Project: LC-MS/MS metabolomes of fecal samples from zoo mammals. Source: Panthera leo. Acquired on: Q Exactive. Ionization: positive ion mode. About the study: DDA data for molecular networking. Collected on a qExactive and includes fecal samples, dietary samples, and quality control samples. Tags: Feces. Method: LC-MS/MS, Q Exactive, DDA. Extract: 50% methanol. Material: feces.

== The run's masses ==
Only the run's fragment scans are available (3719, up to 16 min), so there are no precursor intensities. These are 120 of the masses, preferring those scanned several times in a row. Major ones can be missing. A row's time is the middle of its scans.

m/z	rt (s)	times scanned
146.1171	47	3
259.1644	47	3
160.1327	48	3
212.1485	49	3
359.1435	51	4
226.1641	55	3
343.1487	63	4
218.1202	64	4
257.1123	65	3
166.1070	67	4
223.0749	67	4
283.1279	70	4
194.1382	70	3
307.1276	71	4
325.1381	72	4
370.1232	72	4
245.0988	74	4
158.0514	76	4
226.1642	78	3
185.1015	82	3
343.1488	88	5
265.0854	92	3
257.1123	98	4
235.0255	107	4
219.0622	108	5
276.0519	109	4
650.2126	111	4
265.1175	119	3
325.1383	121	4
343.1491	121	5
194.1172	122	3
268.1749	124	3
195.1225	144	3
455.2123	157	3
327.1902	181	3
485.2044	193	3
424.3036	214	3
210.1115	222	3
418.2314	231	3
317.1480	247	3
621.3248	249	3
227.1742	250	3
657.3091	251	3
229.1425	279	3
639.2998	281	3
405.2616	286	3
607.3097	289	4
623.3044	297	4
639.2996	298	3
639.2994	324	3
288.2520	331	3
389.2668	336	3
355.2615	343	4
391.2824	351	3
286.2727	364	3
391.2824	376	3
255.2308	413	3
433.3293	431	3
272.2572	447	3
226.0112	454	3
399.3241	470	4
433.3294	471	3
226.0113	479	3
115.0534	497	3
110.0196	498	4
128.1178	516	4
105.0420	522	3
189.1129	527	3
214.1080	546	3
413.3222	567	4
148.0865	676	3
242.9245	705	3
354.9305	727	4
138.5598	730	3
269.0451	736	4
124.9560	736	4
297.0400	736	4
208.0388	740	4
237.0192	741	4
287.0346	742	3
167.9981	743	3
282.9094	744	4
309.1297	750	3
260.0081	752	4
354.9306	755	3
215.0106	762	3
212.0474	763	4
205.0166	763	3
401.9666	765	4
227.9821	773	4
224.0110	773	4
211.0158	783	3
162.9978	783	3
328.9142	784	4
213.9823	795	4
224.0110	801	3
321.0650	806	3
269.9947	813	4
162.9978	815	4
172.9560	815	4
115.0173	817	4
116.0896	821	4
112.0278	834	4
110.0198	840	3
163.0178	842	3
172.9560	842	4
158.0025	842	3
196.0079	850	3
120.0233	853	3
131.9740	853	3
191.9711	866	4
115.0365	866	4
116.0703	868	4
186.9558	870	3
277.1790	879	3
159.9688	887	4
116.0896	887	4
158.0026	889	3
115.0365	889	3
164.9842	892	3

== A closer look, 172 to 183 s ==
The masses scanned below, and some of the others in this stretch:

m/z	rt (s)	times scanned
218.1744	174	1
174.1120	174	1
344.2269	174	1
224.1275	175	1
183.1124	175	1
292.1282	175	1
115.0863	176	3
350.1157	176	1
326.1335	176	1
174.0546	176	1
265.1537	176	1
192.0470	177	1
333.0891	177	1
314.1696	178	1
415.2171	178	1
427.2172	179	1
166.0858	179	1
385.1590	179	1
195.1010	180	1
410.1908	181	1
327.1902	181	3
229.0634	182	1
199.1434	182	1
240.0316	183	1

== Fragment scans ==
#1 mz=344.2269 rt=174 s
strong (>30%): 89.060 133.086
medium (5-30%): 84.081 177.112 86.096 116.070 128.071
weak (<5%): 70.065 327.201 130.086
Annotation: [M+NH4]+ of C14H30O8: heptaethylene glycol, OCCOCCOCCOCCOCCOCCOCCO. Likely class: Organooxygen compounds.
Peak assignments:
  177.112: C8H17O4+
  133.086: C6H13O3+
  89.060: C4H9O2+
Ranked candidates for C14H30O8 [M+NH4]+:
  heptaethylene glycol, OCCOCCOCCOCCOCCOCCOCCO: 0.93
  not listed: 0.07

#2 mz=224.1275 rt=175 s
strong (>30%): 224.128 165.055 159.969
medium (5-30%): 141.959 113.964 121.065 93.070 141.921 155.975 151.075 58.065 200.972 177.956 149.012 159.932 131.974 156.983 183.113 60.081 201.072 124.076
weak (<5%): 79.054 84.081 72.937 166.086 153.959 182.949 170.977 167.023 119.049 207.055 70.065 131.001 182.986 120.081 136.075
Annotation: The ion is C12H18NO3+. This scan alone may not settle the call.

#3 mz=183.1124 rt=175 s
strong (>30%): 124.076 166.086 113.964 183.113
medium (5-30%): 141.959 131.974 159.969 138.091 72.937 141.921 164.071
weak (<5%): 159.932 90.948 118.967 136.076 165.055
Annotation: Ion formula probably C9H15N2O2+. This ion alone may not settle the call.
Peak assignments:
  183.113: C9H15N2O2+ precursor
  166.086: C9H12NO2+ (loss of NH3)
  138.091: C8H12NO+ (loss of CH3NO)
  124.076: C7H10NO+ (loss of C2H5NO)

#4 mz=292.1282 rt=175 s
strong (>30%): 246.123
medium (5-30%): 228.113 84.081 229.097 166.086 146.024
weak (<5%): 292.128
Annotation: Likely formula C14H17N3O4 ([M+H]+, ion C14H18N3O4+).
Peak assignments:
  292.128: C14H18N3O4+ precursor
  246.123: C13H16N3O2+ (loss of CH2O2)
  229.097: C13H13N2O2+ (loss of CH5NO2)
  228.113: C13H14N3O+ (loss of CH2O2 + H2O)
  166.086: C9H12NO2+
  84.081: C5H10N+

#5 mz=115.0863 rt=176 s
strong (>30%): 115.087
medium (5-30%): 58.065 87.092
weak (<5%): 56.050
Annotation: Tentatively 1,3-Dimethyl-2-imidazolidinone, CN1CCN(C)C1=O (C5H10N2O, [M+H]+).
Peak assignments:
  115.087: C5H11N2O+ precursor
  87.092: C4H11N2+ (loss of CO)
  58.065: C3H8N+ (loss of C2H3NO)
  56.050: C3H6N+ (loss of C2H5NO)
Ranked candidates for C5H10N2O [M+H]+:
  1,3-Dimethyl-2-imidazolidinone, CN1CCN(C)C1=O: 0.68
  1-methylpiperazin-2-one, CN1CCNCC1=O: 0.07
  not listed: 0.25

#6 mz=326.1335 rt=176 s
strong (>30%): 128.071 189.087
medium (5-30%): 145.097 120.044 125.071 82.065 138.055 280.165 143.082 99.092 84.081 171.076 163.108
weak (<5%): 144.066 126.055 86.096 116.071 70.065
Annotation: Likely formula C14H19N3O6 ([M+H]+, ion C14H20N3O6+).
Peak assignments:
  189.087: C7H13N2O4+
  171.076: C7H11N2O3+
  163.108: C6H15N2O3+
  145.097: C6H13N2O2+
  143.082: C6H11N2O2+
  138.055: C7H8NO2+
  128.071: C6H10NO2+
  125.071: C6H9N2O+
  120.044: C7H6NO+
  99.092: C5H11N2+
  84.081: C5H10N+
  82.065: C5H8N+

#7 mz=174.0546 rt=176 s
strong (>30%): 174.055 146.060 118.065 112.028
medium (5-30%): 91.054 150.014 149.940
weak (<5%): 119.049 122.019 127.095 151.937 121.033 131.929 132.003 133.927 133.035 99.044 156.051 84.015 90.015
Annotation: Ion formula probably C10H8NO2+.
Peak assignments:
  174.055: C10H8NO2+ precursor
  146.060: C9H8NO+ (loss of CO)
  119.049: C8H7O+ (loss of C2HNO)
  118.065: C8H8N+ (loss of C2O2)
  91.054: C7H7+ (loss of C3HNO2)

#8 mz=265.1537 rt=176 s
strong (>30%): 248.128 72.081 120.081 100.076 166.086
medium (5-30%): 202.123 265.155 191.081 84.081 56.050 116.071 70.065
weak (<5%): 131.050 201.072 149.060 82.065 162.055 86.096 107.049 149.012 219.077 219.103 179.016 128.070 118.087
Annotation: The ion is C14H21N2O3+. Likely class: Carboxylic acids and derivatives.
Peak assignments:
  265.155: C14H21N2O3+ precursor
  248.128: C14H18NO3+ (loss of NH3)
  202.123: C13H16NO+ (loss of CH5NO2)
  191.081: C10H11N2O2+ (loss of C4H10O)
  166.086: C9H12NO2+ (loss of C5H9NO)
  131.050: C9H7O+
  120.081: C8H10N+
  116.071: C5H10NO2+
  100.076: C5H10NO+
  84.081: C5H10N+
  72.081: C4H10N+
  70.065: C4H8N+
  56.050: C3H6N+

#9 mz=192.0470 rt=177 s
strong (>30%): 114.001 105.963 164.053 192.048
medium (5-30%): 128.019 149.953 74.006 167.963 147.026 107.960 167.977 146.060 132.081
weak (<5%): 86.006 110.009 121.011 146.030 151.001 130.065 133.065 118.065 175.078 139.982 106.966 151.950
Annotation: Ion formula probably C10H10NOS+. This spectrum alone may not be enough to confirm it.
Peak assignments:
  192.048: C10H10NOS+ precursor
  164.053: C9H10NS+ (loss of CO)
  147.026: C9H7S+ (loss of CH3NO)
  146.060: C9H8NO+ (loss of CH2S)
  132.081: C9H10N+ (loss of COS)
  121.011: C7H5S+ (loss of C3H5NO)
  114.001: C4H4NOS+ (loss of C6H6)
  86.006: C3H4NS+
  74.006: C2H4NS+

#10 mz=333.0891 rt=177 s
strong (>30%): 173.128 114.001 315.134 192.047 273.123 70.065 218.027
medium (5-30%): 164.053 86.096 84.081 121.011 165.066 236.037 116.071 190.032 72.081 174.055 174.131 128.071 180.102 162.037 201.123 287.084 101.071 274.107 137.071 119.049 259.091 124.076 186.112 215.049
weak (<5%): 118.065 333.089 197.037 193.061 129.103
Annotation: Ion formula probably C16H17N2O4S+.
Peak assignments:
  333.089: C16H17N2O4S+ precursor
  287.084: C15H15N2O2S+ (loss of CH2O2)
  274.107: C15H16NO4+ (loss of CHNS)
  273.123: C15H17N2O3+ (loss of COS)
  259.091: C14H15N2OS+ (loss of C2H2O3)
  236.037: C11H10NO3S+ (loss of C5H7NO)
  218.027: C11H8NO2S+
  215.049: C8H11N2O3S+
  197.037: C8H9N2O2S+
  193.061: C9H9N2O3+
  192.047: C10H10NOS+
  190.032: C10H8NOS+
  180.102: C10H14NO2+
  174.055: C10H8NO2+
  165.066: C8H9N2O2+
  164.053: C9H10NS+
  162.037: C9H8NS+
  137.071: C7H9N2O+
  128.071: C6H10NO2+
  124.076: C7H10NO+
  121.011: C7H5S+
  119.049: C8H7O+
  118.065: C8H8N+
  116.071: C5H10NO2+
  114.001: C4H4NOS+
  101.071: C4H9N2O+
  84.081: C5H10N+
  72.081: C4H10N+
  70.065: C4H8N+
Ranked candidates for C16H18N2O5S [M+H-H2O]+:
  CC1(C)SC2C(NC(=O)C(O)c3ccccc3)C(=O)N2C1C(=O)O: 0.10
  not listed: 0.90

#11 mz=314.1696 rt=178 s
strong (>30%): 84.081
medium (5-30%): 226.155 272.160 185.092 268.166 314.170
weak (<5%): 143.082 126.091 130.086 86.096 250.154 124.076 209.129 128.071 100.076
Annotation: The ion is C14H24N3O5+. Likely class: Carboxylic acids and derivatives.
Peak assignments:
  314.170: C14H24N3O5+ precursor
  272.160: C12H22N3O4+ (loss of C2H2O)
  268.166: C13H22N3O3+ (loss of CH2O2)
  226.155: C11H20N3O2+ (loss of C3H4O3)
  185.092: C8H13N2O3+
  143.082: C6H11N2O2+
  84.081: C5H10N+

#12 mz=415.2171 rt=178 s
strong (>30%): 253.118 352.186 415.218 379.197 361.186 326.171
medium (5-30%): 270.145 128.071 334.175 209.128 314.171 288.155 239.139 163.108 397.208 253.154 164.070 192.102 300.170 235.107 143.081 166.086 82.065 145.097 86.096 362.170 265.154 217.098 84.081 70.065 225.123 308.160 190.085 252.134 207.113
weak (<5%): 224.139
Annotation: Ion formula probably C18H31N4O7+.
Peak assignments:
  415.218: C18H31N4O7+ precursor
  397.208: C18H29N4O6+ (loss of H2O)
  379.197: C18H27N4O5+ (loss of 2 H2O)
  362.170: C18H24N3O5+ (loss of 2 H2O + NH3)
  361.186: C18H25N4O4+ (loss of 3 H2O)
  352.186: C17H26N3O5+ (loss of CH5NO2)
  334.175: C17H24N3O4+
  326.171: C15H24N3O5+ (loss of C3H7NO2)
  314.171: C14H24N3O5+
  308.160: C15H22N3O4+
  300.170: C17H22N3O2+
  288.155: C12H22N3O5+
  270.145: C12H20N3O4+
  265.154: C14H21N2O3+
  253.154: C13H21N2O3+
  253.118: C12H17N2O4+
  252.134: C12H18N3O3+
  239.139: C12H19N2O3+
  235.107: C12H15N2O3+
  225.123: C11H17N2O3+
  224.139: C11H18N3O2+
  217.098: C12H13N2O2+
  209.128: C11H17N2O2+
  207.113: C11H15N2O2+
  192.102: C11H14NO2+
  190.085: C11H12NO2+
  166.086: C9H12NO2+
  164.070: C9H10NO2+
  163.108: C6H15N2O3+
  145.097: C6H13N2O2+
  143.081: C6H11N2O2+
  128.071: C6H10NO2+
  86.096: C5H12N+
  84.081: C5H10N+
  82.065: C5H8N+
  70.065: C4H8N+

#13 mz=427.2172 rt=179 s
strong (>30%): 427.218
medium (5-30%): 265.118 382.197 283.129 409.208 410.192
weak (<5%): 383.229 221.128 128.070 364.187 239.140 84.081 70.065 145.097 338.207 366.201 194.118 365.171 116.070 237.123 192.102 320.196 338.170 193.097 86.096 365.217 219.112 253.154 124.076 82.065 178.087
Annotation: Likely formula C19H30N4O7 ([M+H]+, ion C19H31N4O7+).
Peak assignments:
  427.218: C19H31N4O7+ precursor
  410.192: C19H28N3O7+ (loss of NH3)
  409.208: C19H29N4O6+ (loss of H2O)
  383.229: C18H31N4O5+ (loss of CO2)
  382.197: C18H28N3O6+ (loss of CH3NO)
  366.201: C18H28N3O5+ (loss of CH3NO2)
  365.171: C18H25N2O6+ (loss of CH6N2O)
  364.187: C18H26N3O5+ (loss of CH5NO2)
  338.207: C17H28N3O4+ (loss of C2H3NO3)
  338.170: C16H24N3O5+ (loss of C3H7NO2)
  320.196: C17H26N3O3+
  283.129: C13H19N2O5+
  265.118: C13H17N2O4+
  239.140: C12H19N2O3+
  237.123: C12H17N2O3+
  221.128: C12H17N2O2+
  194.118: C11H16NO2+
  193.097: C10H13N2O2+
  192.102: C11H14NO2+
  145.097: C6H13N2O2+
  128.070: C6H10NO2+
  116.070: C5H10NO2+
  86.096: C5H12N+
  84.081: C5H10N+
  70.065: C4H8N+

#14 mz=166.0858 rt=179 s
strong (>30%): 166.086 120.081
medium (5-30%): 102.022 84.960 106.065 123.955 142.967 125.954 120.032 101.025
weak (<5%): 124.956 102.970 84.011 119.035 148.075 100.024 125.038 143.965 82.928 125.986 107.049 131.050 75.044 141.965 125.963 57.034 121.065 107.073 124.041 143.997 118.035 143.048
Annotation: Likely formula C9H11NO2 ([M+H]+, ion C9H12NO2+).

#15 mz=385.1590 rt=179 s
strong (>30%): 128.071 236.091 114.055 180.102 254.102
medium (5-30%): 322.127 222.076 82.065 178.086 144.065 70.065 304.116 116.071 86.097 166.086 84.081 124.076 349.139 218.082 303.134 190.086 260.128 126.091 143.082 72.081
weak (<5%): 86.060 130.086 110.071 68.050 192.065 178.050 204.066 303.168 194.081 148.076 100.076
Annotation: Ion formula probably C17H25N2O8+.
Peak assignments:
  349.139: C17H21N2O6+ (loss of 2 H2O)
  322.127: C16H20NO6+ (loss of CH5NO2)
  304.116: C13H20O8+•
  303.134: C16H19N2O4+
  260.128: C15H18NO3+
  254.102: C12H16NO5+
  236.091: C12H14NO4+
  222.076: C11H12NO4+
  218.082: C12H12NO3+
  190.086: C11H12NO2+
  180.102: C10H14NO2+
  178.086: C10H12NO2+
  166.086: C9H12NO2+
  144.065: C6H10NO3+
  143.082: C6H11N2O2+
  130.086: C6H12NO2+
  128.071: C6H10NO2+
  126.091: C7H12NO+
  124.076: C7H10NO+
  116.071: C5H10NO2+
  114.055: C5H8NO2+
  86.097: C5H12N+
  86.060: C4H8NO+
  84.081: C5H10N+
  82.065: C5H8N+
  72.081: C4H10N+
  70.065: C4H8N+
Ranked candidates for C17H24N2O8 [M+H]+:
  COc1cc(OC)cc(OCCCNC2COC3C(O[N+](=O)[O-])COC23)c1: 0.05
  COc1cccc(OCCCNC2COC3C(O[N+](=O)[O-])COC23)c1OC: 0.05
  CC(C)CC1OC(=O)COC(=O)CNC(=O)C2CCCN2C(=O)COC1=O (in silico): 0.04
  not listed: 0.86

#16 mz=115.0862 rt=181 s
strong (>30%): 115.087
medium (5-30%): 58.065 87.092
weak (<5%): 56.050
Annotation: Tentatively 1,3-Dimethyl-2-imidazolidinone, CN1CCN(C)C1=O (C5H10N2O, [M+H]+).
Peak assignments:
  115.087: C5H11N2O+ precursor
  87.092: C4H11N2+ (loss of CO)
  58.065: C3H8N+ (loss of C2H3NO)
  56.050: C3H6N+ (loss of C2H5NO)
Ranked candidates for C5H10N2O [M+H]+:
  1,3-Dimethyl-2-imidazolidinone, CN1CCN(C)C1=O: 0.68
  1-methylpiperazin-2-one, CN1CCNCC1=O: 0.07
  not listed: 0.25

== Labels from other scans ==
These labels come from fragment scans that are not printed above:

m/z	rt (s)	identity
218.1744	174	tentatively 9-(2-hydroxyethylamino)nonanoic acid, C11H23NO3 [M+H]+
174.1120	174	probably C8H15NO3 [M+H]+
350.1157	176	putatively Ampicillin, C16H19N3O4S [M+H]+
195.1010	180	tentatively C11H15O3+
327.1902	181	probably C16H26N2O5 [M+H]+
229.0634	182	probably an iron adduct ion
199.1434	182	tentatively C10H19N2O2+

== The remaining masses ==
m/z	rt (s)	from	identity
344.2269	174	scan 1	heptaethylene glycol, C14H30O8 [M+NH4]+, usually a lab contaminant
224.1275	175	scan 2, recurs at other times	probably C12H18NO3+ (perhaps background, or a peak's tail)
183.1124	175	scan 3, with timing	probably [M+NH4]+ of the molecule that gives 166.0858 (C9H11NO2)
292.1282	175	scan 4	probably C14H17N3O4 [M+H]+
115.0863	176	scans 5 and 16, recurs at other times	tentatively 1,3-Dimethyl-2-imidazolidinone, C5H10N2O [M+H]+ (perhaps background, or a peak's tail)
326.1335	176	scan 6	probably C14H19N3O6 [M+H]+
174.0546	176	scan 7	tentatively C10H8NO2+
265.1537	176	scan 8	C14H21N2O3+
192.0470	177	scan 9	tentatively C10H10NOS+
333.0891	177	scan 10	tentatively C16H17N2O4S+
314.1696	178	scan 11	C14H24N3O5+
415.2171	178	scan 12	tentatively C18H31N4O7+
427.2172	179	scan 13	probably C19H30N4O7 [M+H]+
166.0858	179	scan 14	probably C9H11NO2 [M+H]+
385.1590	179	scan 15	tentatively C17H25N2O8+
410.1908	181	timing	probably [M+H-NH3]+ of the molecule that gives 427.2172 (C19H30N4O7)
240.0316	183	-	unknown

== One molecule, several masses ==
- At 179 s, 2 masses probably come from one molecule, C19H30N4O7: 427.2172 [M+H]+ and 410.1908 [M+H-NH3]+.
- At 179 s, 2 masses probably come from one molecule, C9H11NO2: 166.0858 [M+H]+ and 183.1124 [M+NH4]+.